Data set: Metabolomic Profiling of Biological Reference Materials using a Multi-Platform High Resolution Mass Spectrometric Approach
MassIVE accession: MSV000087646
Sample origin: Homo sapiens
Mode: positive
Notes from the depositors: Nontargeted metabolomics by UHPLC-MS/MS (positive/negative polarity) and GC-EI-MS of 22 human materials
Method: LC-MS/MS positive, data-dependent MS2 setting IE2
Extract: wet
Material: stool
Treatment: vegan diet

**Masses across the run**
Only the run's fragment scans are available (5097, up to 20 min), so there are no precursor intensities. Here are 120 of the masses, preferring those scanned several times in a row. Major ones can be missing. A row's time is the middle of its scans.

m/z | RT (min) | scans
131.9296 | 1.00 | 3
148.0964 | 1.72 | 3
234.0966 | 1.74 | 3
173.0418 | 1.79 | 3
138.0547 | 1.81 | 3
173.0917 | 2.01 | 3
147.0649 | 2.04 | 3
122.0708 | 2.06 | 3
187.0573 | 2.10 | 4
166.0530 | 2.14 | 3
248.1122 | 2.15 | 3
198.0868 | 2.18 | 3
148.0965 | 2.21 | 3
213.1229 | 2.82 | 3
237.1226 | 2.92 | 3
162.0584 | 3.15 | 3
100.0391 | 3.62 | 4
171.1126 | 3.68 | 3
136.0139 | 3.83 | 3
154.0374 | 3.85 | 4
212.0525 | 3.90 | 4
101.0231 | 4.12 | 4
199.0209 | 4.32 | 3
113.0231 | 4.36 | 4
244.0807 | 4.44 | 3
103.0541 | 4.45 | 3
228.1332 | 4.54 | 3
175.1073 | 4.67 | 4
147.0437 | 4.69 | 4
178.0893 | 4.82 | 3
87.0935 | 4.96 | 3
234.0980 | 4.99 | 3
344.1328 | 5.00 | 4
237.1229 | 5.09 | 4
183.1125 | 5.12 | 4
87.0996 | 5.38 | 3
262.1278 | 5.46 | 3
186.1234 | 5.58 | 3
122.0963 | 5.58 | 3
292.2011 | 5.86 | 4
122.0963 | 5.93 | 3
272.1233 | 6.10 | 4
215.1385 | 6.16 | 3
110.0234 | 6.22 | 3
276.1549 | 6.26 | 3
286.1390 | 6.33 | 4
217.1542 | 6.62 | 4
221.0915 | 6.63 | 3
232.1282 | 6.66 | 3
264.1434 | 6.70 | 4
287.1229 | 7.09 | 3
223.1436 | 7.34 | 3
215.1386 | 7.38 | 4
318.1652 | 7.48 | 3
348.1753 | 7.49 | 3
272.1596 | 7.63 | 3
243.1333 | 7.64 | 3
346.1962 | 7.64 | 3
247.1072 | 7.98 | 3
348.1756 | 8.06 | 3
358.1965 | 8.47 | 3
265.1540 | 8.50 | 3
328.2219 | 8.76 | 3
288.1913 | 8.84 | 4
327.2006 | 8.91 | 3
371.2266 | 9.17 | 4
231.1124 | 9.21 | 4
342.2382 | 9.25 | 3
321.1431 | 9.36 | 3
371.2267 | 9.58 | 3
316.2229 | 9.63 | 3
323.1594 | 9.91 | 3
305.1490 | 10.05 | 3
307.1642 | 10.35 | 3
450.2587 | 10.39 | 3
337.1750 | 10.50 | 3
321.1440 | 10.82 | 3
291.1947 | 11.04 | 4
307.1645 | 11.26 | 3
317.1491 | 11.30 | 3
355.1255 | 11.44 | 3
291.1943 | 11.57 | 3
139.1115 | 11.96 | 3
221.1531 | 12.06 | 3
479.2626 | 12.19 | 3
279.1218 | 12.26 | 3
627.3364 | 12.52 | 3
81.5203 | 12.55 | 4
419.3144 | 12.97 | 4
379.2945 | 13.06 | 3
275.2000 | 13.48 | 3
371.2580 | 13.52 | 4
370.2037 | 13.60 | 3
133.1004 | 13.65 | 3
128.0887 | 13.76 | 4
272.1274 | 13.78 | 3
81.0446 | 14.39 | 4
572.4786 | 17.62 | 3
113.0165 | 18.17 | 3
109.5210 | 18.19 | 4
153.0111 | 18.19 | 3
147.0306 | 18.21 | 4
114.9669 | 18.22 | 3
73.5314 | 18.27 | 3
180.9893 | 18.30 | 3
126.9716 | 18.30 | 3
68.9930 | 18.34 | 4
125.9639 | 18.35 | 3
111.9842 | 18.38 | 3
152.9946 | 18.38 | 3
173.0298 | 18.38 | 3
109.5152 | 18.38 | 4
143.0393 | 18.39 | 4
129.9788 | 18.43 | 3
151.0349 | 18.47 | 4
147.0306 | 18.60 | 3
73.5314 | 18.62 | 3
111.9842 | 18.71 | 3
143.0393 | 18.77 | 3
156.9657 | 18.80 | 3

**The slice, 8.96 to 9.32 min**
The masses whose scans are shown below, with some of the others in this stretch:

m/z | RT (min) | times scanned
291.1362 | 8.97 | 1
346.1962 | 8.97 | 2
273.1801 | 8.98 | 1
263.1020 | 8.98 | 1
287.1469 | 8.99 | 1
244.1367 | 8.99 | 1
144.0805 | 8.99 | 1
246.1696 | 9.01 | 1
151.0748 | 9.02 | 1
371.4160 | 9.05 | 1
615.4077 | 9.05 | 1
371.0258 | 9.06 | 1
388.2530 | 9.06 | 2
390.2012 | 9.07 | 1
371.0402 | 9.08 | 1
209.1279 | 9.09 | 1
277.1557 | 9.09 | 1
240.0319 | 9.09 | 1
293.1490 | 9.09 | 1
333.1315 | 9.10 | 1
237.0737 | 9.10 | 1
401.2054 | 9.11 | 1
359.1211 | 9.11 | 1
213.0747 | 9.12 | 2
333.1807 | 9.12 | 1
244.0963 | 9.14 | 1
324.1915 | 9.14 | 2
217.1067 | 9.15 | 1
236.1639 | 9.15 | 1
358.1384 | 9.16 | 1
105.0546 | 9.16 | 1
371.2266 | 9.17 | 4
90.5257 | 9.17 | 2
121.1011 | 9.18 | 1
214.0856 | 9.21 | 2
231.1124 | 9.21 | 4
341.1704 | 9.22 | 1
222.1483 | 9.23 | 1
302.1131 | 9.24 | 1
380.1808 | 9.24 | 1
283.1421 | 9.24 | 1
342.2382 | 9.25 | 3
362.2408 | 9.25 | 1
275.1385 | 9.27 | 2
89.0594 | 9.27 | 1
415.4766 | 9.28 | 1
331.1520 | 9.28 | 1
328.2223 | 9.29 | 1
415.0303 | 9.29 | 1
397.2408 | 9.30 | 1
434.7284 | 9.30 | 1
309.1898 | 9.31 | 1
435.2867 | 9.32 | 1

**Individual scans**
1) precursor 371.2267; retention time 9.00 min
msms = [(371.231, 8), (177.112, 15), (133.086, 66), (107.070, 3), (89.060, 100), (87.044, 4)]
The ion is C16H35O9+. Class: Organooxygen compounds.
Assigned peaks:
- 89.060 = C4H9O2+
- 133.086 = C6H13O3+
- 177.112 = C8H17O4+ (loss of C8H18O5)
- 371.231 = C16H35O9+ (precursor)

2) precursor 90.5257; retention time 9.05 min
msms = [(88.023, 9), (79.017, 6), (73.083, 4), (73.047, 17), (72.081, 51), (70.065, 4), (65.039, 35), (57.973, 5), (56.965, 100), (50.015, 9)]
No annotation.

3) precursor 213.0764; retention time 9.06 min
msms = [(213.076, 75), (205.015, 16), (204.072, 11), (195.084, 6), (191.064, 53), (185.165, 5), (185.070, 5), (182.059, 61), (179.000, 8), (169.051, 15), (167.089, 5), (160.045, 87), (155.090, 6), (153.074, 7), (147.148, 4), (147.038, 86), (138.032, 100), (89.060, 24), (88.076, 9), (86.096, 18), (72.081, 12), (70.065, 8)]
Low-mass fragments fit 169.051 C9H5N4+, 89.060 C4H9O2+, 70.065 C4H8N+. Often a marker: 89.060 (polyethylene glycol unit); isomers are possible.

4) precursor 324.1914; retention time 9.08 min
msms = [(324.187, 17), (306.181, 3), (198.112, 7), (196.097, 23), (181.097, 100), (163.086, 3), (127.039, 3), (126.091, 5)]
Ion C16H26N3O4+; neutral C16H25N3O4, RDBE 6; structure open.
Assigned peaks:
- 126.091 = C7H12NO+ (loss of C9H14N2O3)
- 181.097 = C9H13N2O2+ (loss of C7H13NO2)
- 196.097 = C10H14NO3+ (loss of C6H12N2O)
- 198.112 = C10H16NO3+ (loss of C6H10N2O)
- 324.187 = C16H26N3O4+ (precursor)

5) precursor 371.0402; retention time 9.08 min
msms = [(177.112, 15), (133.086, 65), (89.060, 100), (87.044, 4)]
Low-mass fragments fit 133.086 C6H13O3+, 89.060 C4H9O2+. Often a marker: 133.086 (polyethylene glycol unit), 89.060 (polyethylene glycol unit); isomers are possible.

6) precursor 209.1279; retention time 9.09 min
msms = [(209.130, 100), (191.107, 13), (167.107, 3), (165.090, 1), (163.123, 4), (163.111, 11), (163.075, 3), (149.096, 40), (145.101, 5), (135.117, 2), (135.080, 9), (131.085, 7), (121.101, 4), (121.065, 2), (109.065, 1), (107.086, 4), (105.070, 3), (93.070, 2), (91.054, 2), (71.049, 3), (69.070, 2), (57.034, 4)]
Losses from the precursor: CH2O2 to 163.123. Low-mass fragments fit 167.107 C10H15O2+, 163.123 C10H15N2+, 163.111 C11H15O+, 149.096 C10H13O+, 145.101 C11H13+, 135.117 C10H15+, 135.080 C9H11O+, 131.085 C10H11+, 121.101 C9H13+, 121.065 C8H9O+, 107.086 C8H11+, 105.070 C8H9+, 93.070 C7H9+, 91.054 C7H7+, 71.049 C4H7O+, 57.034 C3H5O+.

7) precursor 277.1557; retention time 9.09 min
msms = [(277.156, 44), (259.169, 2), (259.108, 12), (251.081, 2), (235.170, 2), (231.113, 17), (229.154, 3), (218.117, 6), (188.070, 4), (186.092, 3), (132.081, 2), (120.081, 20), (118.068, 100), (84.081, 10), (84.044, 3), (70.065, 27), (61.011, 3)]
Low-mass fragments fit 120.081 C8H10N+, 84.081 C5H10N+, 70.065 C4H8N+. Often a marker: 120.081 (phenylalanine immonium), 70.065 (proline immonium); isomers are possible.

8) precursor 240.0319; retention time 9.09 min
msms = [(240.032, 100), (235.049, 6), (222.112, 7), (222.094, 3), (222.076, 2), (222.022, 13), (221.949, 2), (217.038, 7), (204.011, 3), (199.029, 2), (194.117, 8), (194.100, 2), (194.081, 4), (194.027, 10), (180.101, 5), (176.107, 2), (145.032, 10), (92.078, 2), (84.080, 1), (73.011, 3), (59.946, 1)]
Likely formula C10H9NO4S ([M+H]+, ion C10H10NO4S+).

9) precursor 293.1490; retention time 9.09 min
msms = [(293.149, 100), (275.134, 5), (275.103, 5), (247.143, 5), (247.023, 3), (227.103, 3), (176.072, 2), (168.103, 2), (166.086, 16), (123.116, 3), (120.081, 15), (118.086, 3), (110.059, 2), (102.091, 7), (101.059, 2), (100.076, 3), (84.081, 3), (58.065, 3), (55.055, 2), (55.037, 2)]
The ion is C15H21N2O4+.
Ranked candidates for C15H20N2O4 [M+H]+:
- NCCCCC(=O)C(=O)NC(Cc1ccccc1)C(=O)O (in silico) (5%)
- CC(C)C(NC=O)C(=O)NC(Cc1ccccc1)C(=O)O (in silico) (4%)
- CC(C)CC(=NO)C(=O)NC(Cc1ccccc1)C(=O)O (3%)
- none of these (88%)
Assigned peaks:
- 55.055 = C4H7+
- 58.065 = C3H8N+
- 84.081 = C5H10N+
- 100.076 = C5H10NO+ (loss of C10H11NO3)
- 101.059 = C5H9O2+ (loss of C10H12N2O2)
- 102.091 = C5H12NO+ (loss of C10H9NO3)
- 110.059 = C6H8NO+ (loss of C9H13NO3)
- 118.086 = C5H12NO2+ (loss of C10H9NO2)
- 120.081 = C8H10N+ (loss of C7H11NO4)
- 123.116 = C9H15+ (loss of C6H6N2O4)
- 166.086 = C9H12NO2+ (loss of C6H9NO2)
- 227.103 = C10H15N2O4+ (loss of C5H6)
- 247.143 = C14H19N2O2+ (loss of CH2O2)
- 293.149 = C15H21N2O4+ (precursor)

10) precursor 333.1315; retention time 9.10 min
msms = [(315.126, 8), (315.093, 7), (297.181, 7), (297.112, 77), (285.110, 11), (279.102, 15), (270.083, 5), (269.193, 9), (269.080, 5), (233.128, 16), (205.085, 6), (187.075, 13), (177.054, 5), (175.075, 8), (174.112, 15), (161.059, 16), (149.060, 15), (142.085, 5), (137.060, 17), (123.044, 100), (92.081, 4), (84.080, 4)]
Likely formula C18H20O6 ([M+H]+, ion C18H21O6+).
Ranked candidates for C18H20O6 [M+H]+:
- OCC1C(Cc2ccc(O)c(O)c2)COC1c1ccc(O)c(O)c1 (in silico) (9%)
- OCC(=Cc1ccc(O)c(O)c1)C(CO)Cc1ccc(O)c(O)c1 (6%)
- none of these (85%)
Assigned peaks:
- 123.044 = C7H7O2+
- 137.060 = C8H9O2+ (loss of C10H12O4)
- 149.060 = C9H9O2+ (loss of C9H12O4)
- 161.059 = C10H9O2+ (loss of C8H12O4)
- 175.075 = C11H11O2+ (loss of C7H10O4)
- 177.054 = C10H9O3+ (loss of C8H12O3)
- 187.075 = C12H11O2+ (loss of C6H10O4)
- 205.085 = C12H13O3+ (loss of C6H8O3)
- 269.080 = C16H13O4+
- 279.102 = C18H15O3+ (loss of 3 H2O)
- 297.112 = C18H17O4+ (loss of 2 H2O)

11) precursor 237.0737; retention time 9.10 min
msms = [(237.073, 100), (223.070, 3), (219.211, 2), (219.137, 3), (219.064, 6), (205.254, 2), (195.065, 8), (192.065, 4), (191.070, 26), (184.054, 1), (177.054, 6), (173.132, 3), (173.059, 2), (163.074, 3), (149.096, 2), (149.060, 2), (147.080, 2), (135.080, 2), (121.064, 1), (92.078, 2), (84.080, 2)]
Ion formula probably C10H14NaO5+. Another ion of the same compound would help confirm this.

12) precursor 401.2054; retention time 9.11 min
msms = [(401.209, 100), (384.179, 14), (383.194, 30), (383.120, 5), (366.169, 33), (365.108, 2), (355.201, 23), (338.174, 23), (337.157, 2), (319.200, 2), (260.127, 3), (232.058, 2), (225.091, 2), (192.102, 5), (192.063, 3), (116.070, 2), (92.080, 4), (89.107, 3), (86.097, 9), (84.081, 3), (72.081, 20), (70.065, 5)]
Likely formula C22H28N2O5 ([M+H]+, ion C22H29N2O5+).
Assigned peaks:
- 70.065 = C4H8N+
- 72.081 = C4H10N+
- 84.081 = C5H10N+
- 86.097 = C5H12N+
- 89.107 = C4H13N2+
- 116.070 = C5H10NO2+
- 192.102 = C11H14NO2+
- 225.091 = C15H13O2+ (loss of C7H16N2O3)
- 260.127 = C15H18NO3+ (loss of C7H11NO2)
- 338.174 = C21H24NO3+ (loss of CH5NO2)
- 355.201 = C21H27N2O3+ (loss of CH2O2)
- 366.169 = C22H24NO4+ (loss of H2O + NH3)
- 384.179 = C22H26NO5+ (loss of NH3)
- 401.209 = C22H29N2O5+ (precursor)

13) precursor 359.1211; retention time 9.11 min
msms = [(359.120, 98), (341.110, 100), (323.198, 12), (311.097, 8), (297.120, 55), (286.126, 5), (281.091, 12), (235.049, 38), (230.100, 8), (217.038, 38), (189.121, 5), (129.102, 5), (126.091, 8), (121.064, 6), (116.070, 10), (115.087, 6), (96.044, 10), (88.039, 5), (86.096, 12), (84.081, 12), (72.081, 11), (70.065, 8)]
Ion formula probably C16H20N2NaO6+. Another ion of the same compound would help confirm this.
Assigned peaks:
- 70.065 = C4H8N+
- 72.081 = C4H10N+
- 84.081 = C5H10N+
- 86.096 = C5H12N+
- 88.039 = C3H6NO2+
- 96.044 = C5H6NO+
- 115.087 = C5H11N2O+
- 116.070 = C5H10NO2+
- 121.064 = C8H9O+
- 126.091 = C7H12NO+
- 129.102 = C6H13N2O+
- 281.091 = C16H13N2O3+
- 297.120 = C15H18N2NaO3+ (loss of CH2O3)
- 341.110 = C16H18N2NaO5+ (loss of H2O)
- 359.120 = C16H20N2NaO6+ (precursor)

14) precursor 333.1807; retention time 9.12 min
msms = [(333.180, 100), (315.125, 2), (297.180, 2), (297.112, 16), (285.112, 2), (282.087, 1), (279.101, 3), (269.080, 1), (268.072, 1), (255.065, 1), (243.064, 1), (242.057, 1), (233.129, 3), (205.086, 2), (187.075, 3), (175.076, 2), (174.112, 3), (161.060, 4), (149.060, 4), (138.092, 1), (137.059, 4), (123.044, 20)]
Low-mass fragments fit 174.112 C8H16NO3+, 123.044 C7H7O2+.

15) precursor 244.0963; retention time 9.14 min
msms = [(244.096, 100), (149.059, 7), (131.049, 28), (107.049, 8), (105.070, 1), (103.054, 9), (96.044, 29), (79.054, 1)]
The ion is C14H14NO3+.
Assigned peaks:
- 96.044 = C5H6NO+ (loss of C9H8O2)
- 103.054 = C8H7+ (loss of C6H7NO3)
- 107.049 = C7H7O+ (loss of C7H7NO2)
- 131.049 = C9H7O+ (loss of C5H7NO2)
- 149.059 = C9H9O2+ (loss of C5H5NO)
- 244.096 = C14H14NO3+ (precursor)

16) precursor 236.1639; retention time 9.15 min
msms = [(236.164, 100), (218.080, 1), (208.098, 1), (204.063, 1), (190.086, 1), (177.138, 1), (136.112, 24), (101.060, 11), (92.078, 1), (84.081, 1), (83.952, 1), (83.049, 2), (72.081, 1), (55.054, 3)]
The ion is C14H22NO2+.
Assigned peaks:
- 55.054 = C4H7+ (loss of C10H15NO2)
- 83.049 = C5H7O+ (loss of C9H15NO)
- 101.060 = C5H9O2+ (loss of C9H13N)
- 136.112 = C9H14N+ (loss of C5H8O2)
- 236.164 = C14H22NO2+ (precursor)

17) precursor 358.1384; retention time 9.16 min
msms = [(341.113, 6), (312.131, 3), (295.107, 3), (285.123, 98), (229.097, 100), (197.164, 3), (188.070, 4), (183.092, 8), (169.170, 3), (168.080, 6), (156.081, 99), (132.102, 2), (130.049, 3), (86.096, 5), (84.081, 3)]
Ion formula probably C18H20N3O5+.
Assigned peaks:
- 86.096 = C5H12N+
- 156.081 = C11H10N+
- 168.080 = C12H10N+ (loss of C6H10N2O5)
- 183.092 = C12H11N2+ (loss of C6H9NO5)
- 229.097 = C13H13N2O2+ (loss of C5H7NO3)
- 285.123 = C16H17N2O3+ (loss of C2H3NO2)
- 341.113 = C18H17N2O5+ (loss of NH3)

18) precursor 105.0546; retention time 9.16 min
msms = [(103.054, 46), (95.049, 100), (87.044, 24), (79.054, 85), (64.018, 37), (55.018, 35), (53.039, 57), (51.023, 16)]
Ion formula probably C4H9O3+.

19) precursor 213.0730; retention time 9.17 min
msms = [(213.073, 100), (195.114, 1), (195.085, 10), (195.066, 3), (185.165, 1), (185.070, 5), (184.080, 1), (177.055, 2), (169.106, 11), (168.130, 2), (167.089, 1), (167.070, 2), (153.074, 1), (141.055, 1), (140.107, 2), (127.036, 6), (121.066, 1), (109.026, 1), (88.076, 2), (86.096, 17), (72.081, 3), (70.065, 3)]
Low-mass fragments fit 141.055 C7H9O3+, 70.065 C4H8N+. Often a marker: 70.065 (proline immonium); isomers are possible.

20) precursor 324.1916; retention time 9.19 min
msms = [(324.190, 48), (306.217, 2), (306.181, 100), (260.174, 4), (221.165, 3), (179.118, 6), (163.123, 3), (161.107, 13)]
Ion formula probably C16H26N3O4+. This scan alone may not settle the call.
Ranked candidates for C16H25N3O4 [M+H]+:
- CC1CC(C(=O)O)CN(C(=O)NC2CC3CCCCN3C2=O)C1 (18%)
- COCc1cc(CC2(NC3CCN(C(C)=O)CC3)COC2)no1 (3%)
- none of these (79%)
Assigned peaks:
- 161.107 = C10H13N2+ (loss of C6H13NO4)
- 179.118 = C10H15N2O+ (loss of C6H11NO3)
- 306.181 = C16H24N3O3+ (loss of H2O)
- 324.190 = C16H26N3O4+ (precursor)

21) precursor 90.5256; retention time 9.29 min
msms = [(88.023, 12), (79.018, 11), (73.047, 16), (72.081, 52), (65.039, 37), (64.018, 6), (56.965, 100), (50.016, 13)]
Unknown.

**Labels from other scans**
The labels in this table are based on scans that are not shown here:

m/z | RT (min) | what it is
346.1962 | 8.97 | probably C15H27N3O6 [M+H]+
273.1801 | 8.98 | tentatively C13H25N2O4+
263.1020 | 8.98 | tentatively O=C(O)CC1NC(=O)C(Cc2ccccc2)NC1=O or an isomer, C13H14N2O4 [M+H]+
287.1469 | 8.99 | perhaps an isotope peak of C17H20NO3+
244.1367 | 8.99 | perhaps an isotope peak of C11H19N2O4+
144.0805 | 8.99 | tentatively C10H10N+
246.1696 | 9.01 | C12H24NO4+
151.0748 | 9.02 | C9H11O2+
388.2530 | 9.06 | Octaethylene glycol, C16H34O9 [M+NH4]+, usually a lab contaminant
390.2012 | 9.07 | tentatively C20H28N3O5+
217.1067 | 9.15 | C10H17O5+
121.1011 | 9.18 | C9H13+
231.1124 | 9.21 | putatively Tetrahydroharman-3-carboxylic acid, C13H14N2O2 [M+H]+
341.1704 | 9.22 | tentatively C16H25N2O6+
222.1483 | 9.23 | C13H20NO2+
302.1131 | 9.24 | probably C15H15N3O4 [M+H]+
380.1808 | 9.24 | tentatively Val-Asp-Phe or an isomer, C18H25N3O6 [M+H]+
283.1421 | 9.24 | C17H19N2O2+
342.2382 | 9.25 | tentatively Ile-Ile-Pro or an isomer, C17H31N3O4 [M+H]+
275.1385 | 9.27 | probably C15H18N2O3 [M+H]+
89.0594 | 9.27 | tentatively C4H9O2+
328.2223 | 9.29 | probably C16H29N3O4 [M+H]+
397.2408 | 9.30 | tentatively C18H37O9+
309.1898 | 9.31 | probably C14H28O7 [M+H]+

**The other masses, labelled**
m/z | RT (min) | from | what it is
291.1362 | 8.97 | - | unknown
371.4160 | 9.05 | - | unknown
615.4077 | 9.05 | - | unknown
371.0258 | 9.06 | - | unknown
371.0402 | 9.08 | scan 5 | unknown
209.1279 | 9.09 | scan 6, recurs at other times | unknown (perhaps background, or a peak's tail)
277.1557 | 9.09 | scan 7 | unknown
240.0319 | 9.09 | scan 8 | probably C10H9NO4S [M+H]+
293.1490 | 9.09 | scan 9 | C15H21N2O4+
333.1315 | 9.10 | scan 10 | probably C18H20O6 [M+H]+
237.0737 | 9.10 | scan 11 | tentatively C10H14NaO5+
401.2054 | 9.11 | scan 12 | probably C22H28N2O5 [M+H]+
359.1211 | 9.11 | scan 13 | tentatively C16H20N2NaO6+
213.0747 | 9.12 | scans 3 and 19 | unknown
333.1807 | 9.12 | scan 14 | unknown
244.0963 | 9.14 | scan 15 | C14H14NO3+
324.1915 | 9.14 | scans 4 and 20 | C16H26N3O4+
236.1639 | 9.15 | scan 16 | C14H22NO2+
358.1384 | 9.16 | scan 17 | tentatively C18H20N3O5+
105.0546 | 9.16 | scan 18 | tentatively C4H9O3+
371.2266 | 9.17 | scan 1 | C16H35O9+
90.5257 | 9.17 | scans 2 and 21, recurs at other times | unknown (perhaps background, or a peak's tail)
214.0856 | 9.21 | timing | probably [M+H-NH3]+ of the molecule that gives 231.1124 (putatively Tetrahydroharman-3-carboxylic acid)
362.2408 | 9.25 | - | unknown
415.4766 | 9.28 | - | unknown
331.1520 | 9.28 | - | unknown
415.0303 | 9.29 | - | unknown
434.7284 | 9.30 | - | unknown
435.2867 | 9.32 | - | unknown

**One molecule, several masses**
- At 9.21 min, 2 masses probably come from one molecule, putatively Tetrahydroharman-3-carboxylic acid (C13H14N2O2): 231.1124 [M+H]+ and 214.0856 [M+H-NH3]+.